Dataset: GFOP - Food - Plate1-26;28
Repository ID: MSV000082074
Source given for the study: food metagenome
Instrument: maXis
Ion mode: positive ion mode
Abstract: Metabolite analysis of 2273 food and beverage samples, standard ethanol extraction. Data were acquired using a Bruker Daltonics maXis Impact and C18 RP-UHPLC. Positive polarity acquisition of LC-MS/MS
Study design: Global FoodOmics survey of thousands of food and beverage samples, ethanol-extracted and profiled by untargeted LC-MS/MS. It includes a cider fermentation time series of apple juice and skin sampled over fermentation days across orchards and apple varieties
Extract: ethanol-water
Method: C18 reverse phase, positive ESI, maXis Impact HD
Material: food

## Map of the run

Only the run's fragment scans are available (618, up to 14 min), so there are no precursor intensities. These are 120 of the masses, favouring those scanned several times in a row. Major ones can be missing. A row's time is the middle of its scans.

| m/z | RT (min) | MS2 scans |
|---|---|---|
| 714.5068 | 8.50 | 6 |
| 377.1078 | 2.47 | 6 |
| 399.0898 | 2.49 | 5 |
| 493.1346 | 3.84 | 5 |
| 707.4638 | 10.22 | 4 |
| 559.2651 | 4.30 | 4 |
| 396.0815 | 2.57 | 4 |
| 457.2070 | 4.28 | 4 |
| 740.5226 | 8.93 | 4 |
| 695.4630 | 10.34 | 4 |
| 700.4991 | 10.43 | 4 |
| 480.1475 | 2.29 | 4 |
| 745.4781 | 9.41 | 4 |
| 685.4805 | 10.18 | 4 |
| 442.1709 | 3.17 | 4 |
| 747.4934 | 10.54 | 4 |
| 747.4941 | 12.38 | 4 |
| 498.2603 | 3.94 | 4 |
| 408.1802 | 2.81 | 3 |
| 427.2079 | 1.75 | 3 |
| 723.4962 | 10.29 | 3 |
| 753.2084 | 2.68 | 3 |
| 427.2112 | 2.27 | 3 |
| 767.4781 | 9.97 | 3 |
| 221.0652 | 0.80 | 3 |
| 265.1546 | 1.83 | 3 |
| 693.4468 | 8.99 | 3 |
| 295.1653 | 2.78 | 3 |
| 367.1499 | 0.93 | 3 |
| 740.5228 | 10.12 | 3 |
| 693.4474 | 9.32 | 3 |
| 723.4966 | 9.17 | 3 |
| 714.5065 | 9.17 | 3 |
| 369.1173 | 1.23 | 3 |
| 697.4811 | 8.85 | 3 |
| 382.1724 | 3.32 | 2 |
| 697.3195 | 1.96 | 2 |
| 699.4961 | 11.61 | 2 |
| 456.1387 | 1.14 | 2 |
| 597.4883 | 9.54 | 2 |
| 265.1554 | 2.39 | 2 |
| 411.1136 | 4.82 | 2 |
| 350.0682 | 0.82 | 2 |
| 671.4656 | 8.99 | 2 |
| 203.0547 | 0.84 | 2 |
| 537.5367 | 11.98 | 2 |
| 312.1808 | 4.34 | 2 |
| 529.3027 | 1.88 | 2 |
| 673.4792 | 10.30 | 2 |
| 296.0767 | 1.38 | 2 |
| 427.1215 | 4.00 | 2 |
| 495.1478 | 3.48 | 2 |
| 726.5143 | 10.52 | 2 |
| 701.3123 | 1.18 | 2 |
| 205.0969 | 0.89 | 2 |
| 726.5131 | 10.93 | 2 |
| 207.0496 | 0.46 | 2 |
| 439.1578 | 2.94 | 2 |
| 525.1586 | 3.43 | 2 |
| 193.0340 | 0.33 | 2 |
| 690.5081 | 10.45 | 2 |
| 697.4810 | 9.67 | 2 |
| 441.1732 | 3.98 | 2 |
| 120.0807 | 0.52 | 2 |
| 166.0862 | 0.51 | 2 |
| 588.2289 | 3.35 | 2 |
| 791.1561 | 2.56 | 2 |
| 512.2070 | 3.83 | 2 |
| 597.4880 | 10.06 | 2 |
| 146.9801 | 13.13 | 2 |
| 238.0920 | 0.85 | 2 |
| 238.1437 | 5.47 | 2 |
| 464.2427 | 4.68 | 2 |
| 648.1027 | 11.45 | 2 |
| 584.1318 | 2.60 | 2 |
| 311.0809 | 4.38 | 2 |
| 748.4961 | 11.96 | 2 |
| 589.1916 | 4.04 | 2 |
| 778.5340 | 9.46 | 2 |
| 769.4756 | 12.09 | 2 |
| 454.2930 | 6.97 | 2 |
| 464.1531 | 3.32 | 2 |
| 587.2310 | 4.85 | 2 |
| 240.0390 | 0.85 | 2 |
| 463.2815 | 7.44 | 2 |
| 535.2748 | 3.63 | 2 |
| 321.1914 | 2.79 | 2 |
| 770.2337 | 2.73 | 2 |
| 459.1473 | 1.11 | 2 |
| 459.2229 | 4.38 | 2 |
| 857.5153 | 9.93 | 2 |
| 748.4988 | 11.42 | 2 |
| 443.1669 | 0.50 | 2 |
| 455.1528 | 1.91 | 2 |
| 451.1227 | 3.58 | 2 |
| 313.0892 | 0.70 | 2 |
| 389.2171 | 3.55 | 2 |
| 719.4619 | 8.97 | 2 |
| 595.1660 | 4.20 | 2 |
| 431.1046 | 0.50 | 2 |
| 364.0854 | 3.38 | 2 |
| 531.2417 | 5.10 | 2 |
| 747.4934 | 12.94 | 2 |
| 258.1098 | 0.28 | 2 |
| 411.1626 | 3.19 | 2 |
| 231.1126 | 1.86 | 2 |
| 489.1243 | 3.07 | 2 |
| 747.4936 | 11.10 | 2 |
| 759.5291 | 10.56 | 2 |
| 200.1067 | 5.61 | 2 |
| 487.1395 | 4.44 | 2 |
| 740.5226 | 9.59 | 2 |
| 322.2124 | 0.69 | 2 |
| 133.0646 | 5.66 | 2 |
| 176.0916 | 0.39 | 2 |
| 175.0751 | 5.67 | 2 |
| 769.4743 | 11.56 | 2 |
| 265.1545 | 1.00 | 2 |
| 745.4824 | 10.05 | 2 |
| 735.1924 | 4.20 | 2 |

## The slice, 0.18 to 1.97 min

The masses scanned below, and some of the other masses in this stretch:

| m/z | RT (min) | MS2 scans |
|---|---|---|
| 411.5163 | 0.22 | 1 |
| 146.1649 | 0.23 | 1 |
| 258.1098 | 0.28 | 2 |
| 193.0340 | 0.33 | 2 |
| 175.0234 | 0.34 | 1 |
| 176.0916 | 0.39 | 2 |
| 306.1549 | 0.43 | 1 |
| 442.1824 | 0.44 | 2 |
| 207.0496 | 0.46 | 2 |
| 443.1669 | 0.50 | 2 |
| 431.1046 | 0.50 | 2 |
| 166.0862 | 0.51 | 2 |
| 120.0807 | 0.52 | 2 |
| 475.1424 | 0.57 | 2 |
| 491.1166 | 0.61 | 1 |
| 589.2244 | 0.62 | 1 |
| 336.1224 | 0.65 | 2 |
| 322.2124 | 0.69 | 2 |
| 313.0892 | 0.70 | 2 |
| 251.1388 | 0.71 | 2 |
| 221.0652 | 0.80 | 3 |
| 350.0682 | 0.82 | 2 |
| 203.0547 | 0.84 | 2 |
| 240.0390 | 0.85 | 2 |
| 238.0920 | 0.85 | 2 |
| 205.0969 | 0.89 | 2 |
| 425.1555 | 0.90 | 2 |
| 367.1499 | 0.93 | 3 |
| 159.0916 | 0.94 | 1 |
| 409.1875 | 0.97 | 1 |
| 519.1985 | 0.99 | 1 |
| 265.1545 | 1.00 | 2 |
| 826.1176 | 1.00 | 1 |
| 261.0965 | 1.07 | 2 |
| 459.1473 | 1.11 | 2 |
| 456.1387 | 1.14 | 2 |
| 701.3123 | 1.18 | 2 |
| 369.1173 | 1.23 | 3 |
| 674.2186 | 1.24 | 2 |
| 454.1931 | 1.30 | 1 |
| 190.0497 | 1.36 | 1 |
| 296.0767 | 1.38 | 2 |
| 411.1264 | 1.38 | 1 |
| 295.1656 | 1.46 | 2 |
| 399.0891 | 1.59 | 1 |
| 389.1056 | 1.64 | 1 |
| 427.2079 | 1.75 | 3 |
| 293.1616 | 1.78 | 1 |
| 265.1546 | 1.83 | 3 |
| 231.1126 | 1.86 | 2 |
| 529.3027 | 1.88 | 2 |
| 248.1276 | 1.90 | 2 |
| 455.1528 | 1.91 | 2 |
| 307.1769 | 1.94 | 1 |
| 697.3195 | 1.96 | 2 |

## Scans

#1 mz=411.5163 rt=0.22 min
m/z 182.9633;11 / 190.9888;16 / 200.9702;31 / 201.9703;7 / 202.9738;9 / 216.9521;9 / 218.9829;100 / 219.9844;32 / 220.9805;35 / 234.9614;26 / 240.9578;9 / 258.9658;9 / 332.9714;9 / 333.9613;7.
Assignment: Reads as inorganic or metal-containing ion. Estimated probability 0.80.

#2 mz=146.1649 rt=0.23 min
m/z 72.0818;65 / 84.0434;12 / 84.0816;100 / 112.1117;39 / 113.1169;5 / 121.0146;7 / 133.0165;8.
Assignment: Composition C7H20N3+; not identified further. This scan alone may not settle the call. Much of the strong signal is not assigned to this ion.

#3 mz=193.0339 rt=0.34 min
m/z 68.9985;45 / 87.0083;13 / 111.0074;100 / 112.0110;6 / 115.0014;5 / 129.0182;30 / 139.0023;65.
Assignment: Neutral formula C6H8O7 ([M+H]+); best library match Citric acid, SMILES C(O)(CC(=O)O)(CC(=O)O)C(=O)O. Stereochemistry is not determined. Class: Carboxylic acids and derivatives.
Fragment ions: 129.0182 C5H5O4+ (CH2O2 + H2O lost); 111.0074 C5H3O3+; 87.0083 C3H3O3+ (C3H6O4 lost)

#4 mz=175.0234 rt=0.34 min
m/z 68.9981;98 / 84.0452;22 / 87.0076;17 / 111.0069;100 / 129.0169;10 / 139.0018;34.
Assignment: Appears at about the same time as scan 3, and together they fit one molecule, C6H8O7, as [M+H]+ there and [M+H-H2O]+ here. So this ion is probably C6H7O6+.
Fragment ions: 111.0069 C5H3O3+ (CH2O2 + H2O lost); 87.0076 C3H3O3+ (C3H4O3 lost)

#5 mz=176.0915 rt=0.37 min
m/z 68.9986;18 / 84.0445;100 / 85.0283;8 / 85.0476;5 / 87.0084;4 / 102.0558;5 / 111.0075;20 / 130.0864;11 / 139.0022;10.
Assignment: [M+H]+ of C7H13NO4; best candidate, uncertain: Poly(gamma-ethyl L-glutamate), CCOC(=O)CCC(N)C(=O)O. Estimated probability 0.68. Class: Carboxylic acids and derivatives.
Fragment ions: 130.0864 C6H12NO2+ (CH2O2 lost); 102.0558 C4H8NO2+ (C3H6O2 lost); 87.0084 C3H3O3+ (C4H11NO lost); 85.0283 C4H5O2+ (C3H9NO2 lost); 84.0445 C4H6NO+ (C3H8O3 lost)
Possible structures for C7H13NO4 [M+H]+ (probability): 68% Poly(gamma-ethyl L-glutamate), CCOC(=O)CCC(N)C(=O)O; 5% 4-amino-5-ethoxy-5-oxopentanoic acid, CCOC(=O)C(N)CCC(=O)O; 27% something else

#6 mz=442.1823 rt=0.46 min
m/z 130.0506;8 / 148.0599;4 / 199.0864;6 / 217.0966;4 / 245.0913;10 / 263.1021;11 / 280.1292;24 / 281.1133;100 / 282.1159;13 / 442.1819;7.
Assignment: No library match. Tentative formulas, best first: C20H32N3O4S2+ 0.14. Losses from the precursor: C6H10O5 to 280.1292.

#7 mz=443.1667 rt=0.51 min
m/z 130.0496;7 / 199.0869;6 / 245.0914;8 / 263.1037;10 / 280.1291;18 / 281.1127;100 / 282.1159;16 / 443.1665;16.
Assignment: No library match. Formula: undetermined. Losses from the precursor: C6H10O5 to 281.1127. Fragments with one fitting formula: 130.0496 C5H8NO3+.

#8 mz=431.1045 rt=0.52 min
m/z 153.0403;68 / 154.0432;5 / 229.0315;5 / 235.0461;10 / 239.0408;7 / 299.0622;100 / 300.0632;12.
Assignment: Reads as siloxane background ion. Estimated probability 0.95.

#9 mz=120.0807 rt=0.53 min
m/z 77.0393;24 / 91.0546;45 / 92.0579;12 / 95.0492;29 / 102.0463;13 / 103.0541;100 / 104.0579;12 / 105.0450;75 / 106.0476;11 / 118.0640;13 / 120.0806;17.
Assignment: Composition C8H10N+; not identified further. This scan alone may not settle the call. Estimated probability 0.98.
Fragment ions: 120.0806 C8H10N+ precursor; 103.0541 C8H7+ (NH3 lost); 102.0463 C8H6+•; 91.0546 C7H7+ (CH3N lost); 77.0393 C6H5+ (C2H5N lost)

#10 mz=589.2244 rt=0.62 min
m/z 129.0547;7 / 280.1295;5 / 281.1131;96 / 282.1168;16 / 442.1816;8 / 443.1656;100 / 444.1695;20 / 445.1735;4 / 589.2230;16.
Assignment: Ion formula probably C28H38NaO12+.

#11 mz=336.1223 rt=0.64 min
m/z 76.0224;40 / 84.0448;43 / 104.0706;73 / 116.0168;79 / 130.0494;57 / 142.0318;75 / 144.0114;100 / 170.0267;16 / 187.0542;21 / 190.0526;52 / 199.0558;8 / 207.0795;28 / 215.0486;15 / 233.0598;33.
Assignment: Likely Glutathione ethyl ester, CCOC(=O)CNC(=O)C(CS)NC(=O)CCC(N)C(=O)O or a close isomer (C12H21N3O6S, [M+H]+). Estimated probability 0.78. Class: Carboxylic acids and derivatives.
Fragment ions: 233.0598 C8H13N2O4S+ (C4H9NO2 lost); 215.0486 C8H11N2O3S+ (C4H11NO3 lost); 207.0795 C7H15N2O3S+ (C5H7NO3 lost); 190.0526 C7H12NO3S+ (C5H10N2O3 lost); 187.0542 C7H11N2O2S+ (C5H11NO4 lost); 170.0267 C7H8NO2S+ (C5H14N2O4 lost); 144.0114 C5H6NO2S+ (C7H16N2O4 lost); 142.0318 C6H8NOS+ (C6H14N2O5 lost); 130.0494 C5H8NO3+; 116.0168 C4H6NOS+; 104.0706 C4H10NO2+; 84.0448 C4H6NO+; 76.0224 C2H6NS+

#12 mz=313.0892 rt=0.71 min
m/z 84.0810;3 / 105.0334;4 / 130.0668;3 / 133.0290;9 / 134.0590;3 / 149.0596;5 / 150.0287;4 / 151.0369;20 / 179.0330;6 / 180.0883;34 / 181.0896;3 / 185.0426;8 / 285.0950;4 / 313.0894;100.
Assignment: Composition C12H18NaO8+; not identified further. This scan alone may not settle the call. Estimated probability 0.91.
Fragment ions: 313.0894 C12H18NaO8+ precursor; 285.0950 C11H18NaO7+ (CO lost); 185.0426 C6H10NaO5+ (C6H8O3 lost); 179.0330 C9H7O4+; 151.0369 C6H8NaO3+ (C6H10O5 lost); 149.0596 C9H9O2+; 133.0290 C8H5O2+; 105.0334 C7H5O+
Possible structures for C12H18O8 [M+Na]+ (probability): 6% CC1=C(OC2OC(CO)C(O)C(O)C2O)C(=O)OC1C; 4% 2,5-dimethyl-4-hydroxy-3(2H)-furanone beta-glucopyranoside, CC1=C(OC2OC(CO)C(O)C(O)C2O)C(=O)C(C)O1; 3% CC1=C(OC2OC(CO)C(O)C(O)C2O)OC(C)C1=O; 87% something else

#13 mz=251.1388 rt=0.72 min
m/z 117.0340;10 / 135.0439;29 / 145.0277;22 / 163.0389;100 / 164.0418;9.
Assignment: Likely Caffeoyl putrescin, NCCCCNC(=O)C=Cc1ccc(O)c(O)c1 (C13H18N2O3, [M+H]+). Estimated probability 0.88. Class: Cinnamic acids and derivatives.
Fragment ions: 163.0389 C9H7O3+ caffeoyl acylium; 135.0439 C8H7O2+ from *C=Cc1ccc(O)c(O)c1; 117.0340 C8H5O+ (C5H14N2O2 lost)
Possible structures for C13H18N2O3 [M+H]+ (probability): 88% Caffeoyl putrescin, NCCCCNC(=O)C=Cc1ccc(O)c(O)c1; 12% something else

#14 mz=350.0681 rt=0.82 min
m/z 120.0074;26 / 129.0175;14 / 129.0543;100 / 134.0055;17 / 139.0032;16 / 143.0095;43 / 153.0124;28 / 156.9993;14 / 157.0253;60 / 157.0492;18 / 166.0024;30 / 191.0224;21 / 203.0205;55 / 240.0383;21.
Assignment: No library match. Formula: undetermined. Fragments with one fitting formula: 129.0543 C6H9O3+.

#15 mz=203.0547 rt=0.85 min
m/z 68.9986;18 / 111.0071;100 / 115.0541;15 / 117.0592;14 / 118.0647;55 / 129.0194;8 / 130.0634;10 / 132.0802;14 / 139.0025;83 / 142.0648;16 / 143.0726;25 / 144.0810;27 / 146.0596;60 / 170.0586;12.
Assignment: Composition C8H11O6+; not identified further. This scan alone may not settle the call. Much of the strong signal is not assigned to this ion.

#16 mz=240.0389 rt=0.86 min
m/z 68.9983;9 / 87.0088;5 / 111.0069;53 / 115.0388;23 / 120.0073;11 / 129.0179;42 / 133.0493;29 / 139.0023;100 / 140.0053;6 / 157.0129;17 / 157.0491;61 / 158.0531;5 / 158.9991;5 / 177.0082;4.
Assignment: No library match. Formula: undetermined. Fragments with one fitting formula: 111.0069 C5H3O3+.

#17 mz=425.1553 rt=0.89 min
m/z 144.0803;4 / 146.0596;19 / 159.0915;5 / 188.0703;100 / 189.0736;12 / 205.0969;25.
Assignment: C19H25N2O9+; most likely C19H24N2O9 as [M+H]+. No structure assigned. This scan alone may not settle the call. Estimated probability 0.72.
Fragment ions: 205.0969 C11H13N2O2+; 188.0703 C11H10NO2+; 159.0915 C10H11N2+; 146.0596 C9H8NO+; 144.0803 C10H10N+

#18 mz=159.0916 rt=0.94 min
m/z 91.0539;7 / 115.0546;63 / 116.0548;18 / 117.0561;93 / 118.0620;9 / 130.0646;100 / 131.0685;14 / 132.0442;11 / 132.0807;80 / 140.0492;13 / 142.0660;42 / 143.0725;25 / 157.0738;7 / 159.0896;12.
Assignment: C10H11N2+; most likely C10H10N2 as [M+H]+. No structure assigned. This scan alone may not settle the call. Estimated probability 0.75.
Fragment ions: 159.0896 C10H11N2+ precursor; 143.0725 C10H9N+•; 132.0807 C9H10N+ (HCN lost); 130.0646 C9H8N+ (CH3N lost); 115.0546 C9H7+ (CH4N2 lost); 91.0539 C7H7+ (C3H4N2 lost)

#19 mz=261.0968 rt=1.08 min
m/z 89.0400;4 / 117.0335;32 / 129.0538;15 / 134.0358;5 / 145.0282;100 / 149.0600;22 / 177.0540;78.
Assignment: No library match. Tentative formulas, best first: C11H17O7+ 0.88. Top candidate: [M+H]+ of C11H16O7. Under C11H17O7+: fragment formulas: 177.0540 C10H9O3+, 149.0600 C9H9O2+, 145.0282 C9H5O2+, 129.0538 C6H9O3+, 117.0335 C8H5O+. Losses from the precursor: C5H8O4 to 129.0538.

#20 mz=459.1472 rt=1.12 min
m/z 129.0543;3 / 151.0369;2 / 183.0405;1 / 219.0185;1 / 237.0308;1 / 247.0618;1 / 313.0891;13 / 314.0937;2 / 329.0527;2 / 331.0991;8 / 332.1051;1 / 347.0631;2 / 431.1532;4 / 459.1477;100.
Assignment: Ion formula probably C18H28NaO12+. Estimated probability 0.65.
Fragment ions: 459.1477 C18H28NaO12+ precursor; 431.1532 C17H28NaO11+ (CO lost); 331.0991 C12H20NaO9+ (C6H8O3 lost); 313.0891 C12H18NaO8+ (C6H10O4 lost); 151.0369 C6H8NaO3+; 129.0543 C6H9O3+
Possible structures for C18H28O12 [M+Na]+ (probability): 13% CC1=C(OC2OC(COC3OC(C)C(O)C(O)C3O)C(O)C(O)C2O)C(=O)C(C)O1 (in silico); 87% something else

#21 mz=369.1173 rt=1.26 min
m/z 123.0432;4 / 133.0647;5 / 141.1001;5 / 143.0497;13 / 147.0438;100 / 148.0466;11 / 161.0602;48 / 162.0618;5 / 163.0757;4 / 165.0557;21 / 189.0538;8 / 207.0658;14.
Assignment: Ion formula probably C17H21O9+. Estimated probability 0.62.
Fragment ions: 207.0658 C11H11O4+ (C6H10O5 lost); 189.0538 C11H9O3+ (C6H12O6 lost); 163.0757 C10H11O2+; 161.0602 C10H9O2+; 147.0438 C9H7O2+; 143.0497 C10H7O+; 133.0647 C9H9O+; 123.0432 C7H7O2+

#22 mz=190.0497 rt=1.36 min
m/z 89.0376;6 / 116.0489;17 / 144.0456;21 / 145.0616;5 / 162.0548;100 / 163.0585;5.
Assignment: Likely Kynurenic acid, O=C(O)c1cc(=O)c2ccccc2[nH]1 (C10H7NO3, [M+H]+). Estimated probability 0.79. Class: Quinolines and derivatives.
Fragment ions: 162.0548 C9H8NO2+ (CO lost); 116.0489 C8H6N+ (C2H2O3 lost); 89.0376 C7H5+ (C3H3NO3 lost)
Possible structures for C10H7NO3 [M+H]+ (probability): 79% Kynurenic acid, O=C(O)c1cc(=O)c2ccccc2[nH]1; 5% 8-hydroxy-2-quinolinecarboxylic acid, O=C(O)c1ccc2cccc(O)c2n1; 16% something else

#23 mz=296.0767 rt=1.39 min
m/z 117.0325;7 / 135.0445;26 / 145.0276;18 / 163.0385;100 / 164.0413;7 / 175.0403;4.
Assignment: Composition C13H14NO7+; not identified further. Estimated probability 1.00. Class: Carboxylic acids and derivatives.
Fragment ions: 163.0385 C9H7O3+ (C4H7NO4 lost); 145.0276 C9H5O2+ (C4H9NO5 lost); 135.0445 C8H7O2+ (C5H7NO5 lost); 117.0325 C8H5O+ (C5H9NO6 lost)

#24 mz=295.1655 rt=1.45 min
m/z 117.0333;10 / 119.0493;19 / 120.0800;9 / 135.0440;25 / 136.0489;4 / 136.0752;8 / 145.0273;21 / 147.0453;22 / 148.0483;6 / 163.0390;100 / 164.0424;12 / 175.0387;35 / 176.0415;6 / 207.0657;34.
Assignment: Likely H-Tyr-Leu-OH, CC(C)CC(NC(=O)C(N)Cc1ccc(O)cc1)C(=O)O or a close isomer (C15H22N2O4, [M+H]+). Estimated probability 0.83. Class: Carboxylic acids and derivatives. This scan alone may not settle the call.
Fragment ions: 207.0657 C11H11O4+ (C4H12N2 lost); 163.0390 C9H7O3+ (C6H16N2O lost); 145.0273 C9H5O2+; 136.0752 C8H10NO+ (C7H13NO3 lost); 135.0440 C8H7O2+ (C7H16N2O2 lost); 120.0800 C8H10N+ (C7H13NO4 lost); 119.0493 C8H7O+ (C7H16N2O3 lost); 117.0333 C8H5O+ (C7H18N2O3 lost)
Possible structures for C15H22N2O4 [M+H]+ (probability): 33% H-Tyr-Leu-OH, CC(C)CC(NC(=O)C(N)Cc1ccc(O)cc1)C(=O)O; 8% H-Tyr-Ile-OH, CCC(C)C(NC(=O)C(N)Cc1ccc(O)cc1)C(=O)O; 59% something else

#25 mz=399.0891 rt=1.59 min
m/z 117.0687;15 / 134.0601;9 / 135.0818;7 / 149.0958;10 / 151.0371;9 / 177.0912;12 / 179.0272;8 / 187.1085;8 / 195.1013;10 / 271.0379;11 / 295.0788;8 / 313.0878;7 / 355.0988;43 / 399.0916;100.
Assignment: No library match. Formula: undetermined. Losses from the precursor: CO2 to 355.0988, C3H2O3 to 313.0878. Fragments with one fitting formula: 149.0958 C10H13O+.

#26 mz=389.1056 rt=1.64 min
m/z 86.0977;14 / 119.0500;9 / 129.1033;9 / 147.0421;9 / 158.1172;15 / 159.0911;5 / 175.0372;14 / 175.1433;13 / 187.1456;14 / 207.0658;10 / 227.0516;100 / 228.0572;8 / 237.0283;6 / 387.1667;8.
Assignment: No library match. Formula: undetermined. Losses from the precursor: C6H10O5 to 227.0516. Fragments with one fitting formula: 159.0911 C10H11N2+.

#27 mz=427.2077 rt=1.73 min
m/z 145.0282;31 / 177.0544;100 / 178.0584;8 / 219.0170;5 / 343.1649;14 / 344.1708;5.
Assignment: C20H31N2O8+; most likely C20H30N2O8 as [M+H]+. No structure assigned. Estimated probability 0.93. Class: Cinnamic acids and derivatives.
Fragment ions: 343.1649 C19H23N2O4+; 177.0544 C10H9O3+; 145.0282 C9H5O2+
Possible structures for C20H30N2O8 [M+H]+ (probability): 21% COc1cc(C=CC(=O)NCCCCNCC(=O)C(O)C(O)C(O)CO)ccc1O (in silico); 79% something else

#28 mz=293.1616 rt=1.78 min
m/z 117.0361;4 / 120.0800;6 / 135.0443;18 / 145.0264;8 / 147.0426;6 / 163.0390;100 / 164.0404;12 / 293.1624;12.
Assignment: Tentatively Caffeoylagmatine, NC(N)=NCCCCNC(=O)C=Cc1ccc(O)c(O)c1 or a related isomer (C14H20N4O3, [M+H]+). Estimated probability 0.52. Class: Cinnamic acids and derivatives.
Fragment ions: 293.1624 C14H21N4O3+ precursor; 163.0390 C9H7O3+ (C5H14N4 lost); 135.0443 C8H7O2+ (C6H14N4O lost); 120.0800 C8H10N+ (C6H11N3O3 lost)
Possible structures for C14H20N4O3 [M+H]+ (probability): 43% Caffeoylagmatine, NC(N)=NCCCCNC(=O)C=Cc1ccc(O)c(O)c1; 4% NCCCCN=C(N)NC(=O)C=Cc1ccc(O)c(O)c1; 53% something else

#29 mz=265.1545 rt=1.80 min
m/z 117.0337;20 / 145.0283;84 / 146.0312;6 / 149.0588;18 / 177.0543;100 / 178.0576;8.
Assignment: [M+H]+ of Feruloylputrescine (C14H20N2O3); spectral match. COc1cc(C=CC(=O)NCCCCN)ccc1O No standard was run, so an isomer is possible. Class: Phenylpropanoids and polyketides > Cinnamic acids and derivatives.
Fragment ions: 177.0543 C10H9O3+ feruloyl acylium; 149.0588 C9H9O2+ from *C=Cc1ccc(O)c(OC)c1; 145.0283 C9H5O2+; 117.0337 C8H5O+ (C6H16N2O2 lost)

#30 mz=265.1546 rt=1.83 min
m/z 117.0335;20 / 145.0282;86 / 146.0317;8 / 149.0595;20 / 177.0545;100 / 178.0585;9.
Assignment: [M+H]+ of Feruloylputrescine (C14H20N2O3); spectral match. COc1cc(C=CC(=O)NCCCCN)ccc1O Isomers are not excluded. (Phenylpropanoids and polyketides / Cinnamic acids and derivatives).
Fragment ions: 177.0545 C10H9O3+ feruloyl acylium; 149.0595 C9H9O2+ from *C=Cc1ccc(O)c(OC)c1; 145.0282 C9H5O2+; 117.0335 C8H5O+ (C6H16N2O2 lost)

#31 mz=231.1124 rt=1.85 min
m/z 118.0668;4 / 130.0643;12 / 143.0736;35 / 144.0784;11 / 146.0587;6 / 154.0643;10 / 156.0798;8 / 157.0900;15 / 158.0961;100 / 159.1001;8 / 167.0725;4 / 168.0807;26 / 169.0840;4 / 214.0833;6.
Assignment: Putatively Tetrahydroharman-3-carboxylic acid (C13H14N2O2, [M+H]+): N1C(C(=O)O)Cc2c([nH]c3ccccc23)C1C Stereochemistry is not determined. (Alkaloids and derivatives > Harmala alkaloids).
Fragment ions: 168.0807 C12H10N+ (CH5NO2 lost); 158.0961 C11H12N+ (C2H3NO2 lost); 156.0798 C11H10N+ (C2H5NO2 lost); 154.0643 C11H8N+ (C2H7NO2 lost); 143.0736 C10H9N+•; 130.0643 C9H8N+ indolylmethyl (quinolinium)

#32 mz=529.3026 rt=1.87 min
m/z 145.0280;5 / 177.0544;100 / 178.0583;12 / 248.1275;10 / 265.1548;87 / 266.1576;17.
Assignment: Elutes with scan 29, and the two masses fit one molecule, C14H20N2O3, as [M+H]+ there and [2M+H]+ here. So this ion is probably C28H41N4O6+.
Fragment ions: 265.1548 C14H21N2O3+; 248.1275 C14H18NO3+; 177.0544 C10H9O3+; 145.0280 C9H5O2+

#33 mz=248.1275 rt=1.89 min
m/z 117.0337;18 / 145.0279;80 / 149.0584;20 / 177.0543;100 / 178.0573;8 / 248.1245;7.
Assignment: Composition C14H18NO3+; not identified further. Estimated probability 1.00. Class: Cinnamic acids and derivatives.
Fragment ions: 177.0543 C10H9O3+ (C4H9N lost); 145.0279 C9H5O2+ (C5H13NO lost); 117.0337 C8H5O+ (C6H13NO2 lost)

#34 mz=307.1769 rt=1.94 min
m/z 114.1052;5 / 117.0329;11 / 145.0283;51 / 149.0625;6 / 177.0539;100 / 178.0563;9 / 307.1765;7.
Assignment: C15H23N4O3+; most likely C15H22N4O3 as [M+H]+. No structure assigned. Estimated probability 0.97. Class: Cinnamic acids and derivatives.
Fragment ions: 307.1765 C15H23N4O3+ precursor; 177.0539 C10H9O3+ (C5H14N4 lost); 145.0283 C9H5O2+ (C6H18N4O lost); 117.0329 C8H5O+ (C7H18N4O2 lost)

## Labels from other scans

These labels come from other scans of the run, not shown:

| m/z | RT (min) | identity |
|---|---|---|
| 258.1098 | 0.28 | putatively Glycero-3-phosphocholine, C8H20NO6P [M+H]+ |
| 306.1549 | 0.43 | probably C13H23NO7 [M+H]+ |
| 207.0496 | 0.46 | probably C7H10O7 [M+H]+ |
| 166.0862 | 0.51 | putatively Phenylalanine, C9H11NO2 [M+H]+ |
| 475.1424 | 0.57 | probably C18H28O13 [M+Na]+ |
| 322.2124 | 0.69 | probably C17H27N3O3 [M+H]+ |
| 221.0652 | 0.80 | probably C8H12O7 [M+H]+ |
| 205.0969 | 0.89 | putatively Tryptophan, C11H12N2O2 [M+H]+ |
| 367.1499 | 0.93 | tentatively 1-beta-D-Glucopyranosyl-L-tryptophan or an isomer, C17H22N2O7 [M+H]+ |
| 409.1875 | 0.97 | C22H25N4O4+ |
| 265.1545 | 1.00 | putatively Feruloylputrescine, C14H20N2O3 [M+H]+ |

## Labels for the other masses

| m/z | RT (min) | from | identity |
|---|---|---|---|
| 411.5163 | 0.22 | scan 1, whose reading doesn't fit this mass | unknown |
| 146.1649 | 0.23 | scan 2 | probably C7H20N3+ (the spectrum may be mixed) |
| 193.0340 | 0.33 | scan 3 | putatively Citric acid, C6H8O7 [M+H]+ |
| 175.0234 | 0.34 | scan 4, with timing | probably [M+H-H2O]+ of the molecule that gives 193.0340 (putatively Citric acid) |
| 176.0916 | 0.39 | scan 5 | tentatively Poly(gamma-ethyl L-glutamate), C7H13NO4 [M+H]+ |
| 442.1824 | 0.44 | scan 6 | unknown |
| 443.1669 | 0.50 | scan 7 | unknown |
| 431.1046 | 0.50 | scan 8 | probably a siloxane background ion |
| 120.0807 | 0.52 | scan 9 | probably C8H10N+ |
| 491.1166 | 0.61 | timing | probably [M+K]+ of the molecule that gives 475.1424 (C18H28O13) |
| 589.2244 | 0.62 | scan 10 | tentatively C28H38NaO12+ |
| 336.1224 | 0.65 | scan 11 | likely Glutathione ethyl ester or an isomer, C12H21N3O6S [M+H]+ |
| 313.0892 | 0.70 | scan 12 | probably C12H18NaO8+ |
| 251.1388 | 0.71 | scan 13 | likely Caffeoyl putrescin, C13H18N2O3 [M+H]+ |
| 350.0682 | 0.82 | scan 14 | unknown |
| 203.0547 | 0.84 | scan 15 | probably C8H11O6+ (the spectrum may be mixed) |
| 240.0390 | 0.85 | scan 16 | unknown |
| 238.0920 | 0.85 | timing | probably [M+NH4]+ of the molecule that gives 221.0652 (C8H12O7) |
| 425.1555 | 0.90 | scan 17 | probably C19H24N2O9 [M+H]+ |
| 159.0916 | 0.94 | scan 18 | probably C10H10N2 [M+H]+ |
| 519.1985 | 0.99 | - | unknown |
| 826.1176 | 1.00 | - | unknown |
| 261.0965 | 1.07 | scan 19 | unknown |
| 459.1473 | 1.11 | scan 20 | tentatively C18H28NaO12+ |
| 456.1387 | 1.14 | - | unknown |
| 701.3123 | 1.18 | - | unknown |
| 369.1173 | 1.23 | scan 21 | tentatively C17H21O9+ |
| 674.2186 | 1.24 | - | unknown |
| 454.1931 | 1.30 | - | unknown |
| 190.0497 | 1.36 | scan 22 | likely Kynurenic acid, C10H7NO3 [M+H]+ |
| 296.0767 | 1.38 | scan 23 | C13H14NO7+ |
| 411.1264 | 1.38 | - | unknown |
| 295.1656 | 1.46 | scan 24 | likely H-Tyr-Leu-OH or an isomer, C15H22N2O4 [M+H]+ |
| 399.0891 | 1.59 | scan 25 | unknown |
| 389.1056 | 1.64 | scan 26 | unknown |
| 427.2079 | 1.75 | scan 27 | probably C20H30N2O8 [M+H]+ |
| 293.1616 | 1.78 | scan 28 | tentatively Caffeoylagmatine or an isomer, C14H20N4O3 [M+H]+ |
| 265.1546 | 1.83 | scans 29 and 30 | putatively Feruloylputrescine, C14H20N2O3 [M+H]+ |
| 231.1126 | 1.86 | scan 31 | putatively Tetrahydroharman-3-carboxylic acid, C13H14N2O2 [M+H]+ |
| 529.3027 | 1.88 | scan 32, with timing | probably [2M+H]+ of the molecule that gives 265.1546 (putatively Feruloylputrescine) |
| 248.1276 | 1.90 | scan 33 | C14H18NO3+ |
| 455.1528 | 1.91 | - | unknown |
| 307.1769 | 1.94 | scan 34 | probably C15H22N4O3 [M+H]+ |
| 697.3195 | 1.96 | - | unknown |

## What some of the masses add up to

- At 0.33 min, 2 masses probably come from one molecule, putatively Citric acid (C6H8O7): 193.0340 [M+H]+ and 175.0234 [M+H-H2O]+.
- At 0.57 min, 2 masses probably come from one molecule, C18H28O13: 475.1424 [M+Na]+ and 491.1166 [M+K]+.
- At 0.80 min, 2 masses probably come from one molecule, C8H12O7: 221.0652 [M+H]+ and 238.0920 [M+NH4]+.
- At 1.83 min, 2 masses probably come from one molecule, putatively Feruloylputrescine (C14H20N2O3): 265.1546 [M+H]+ and 529.3027 [2M+H]+.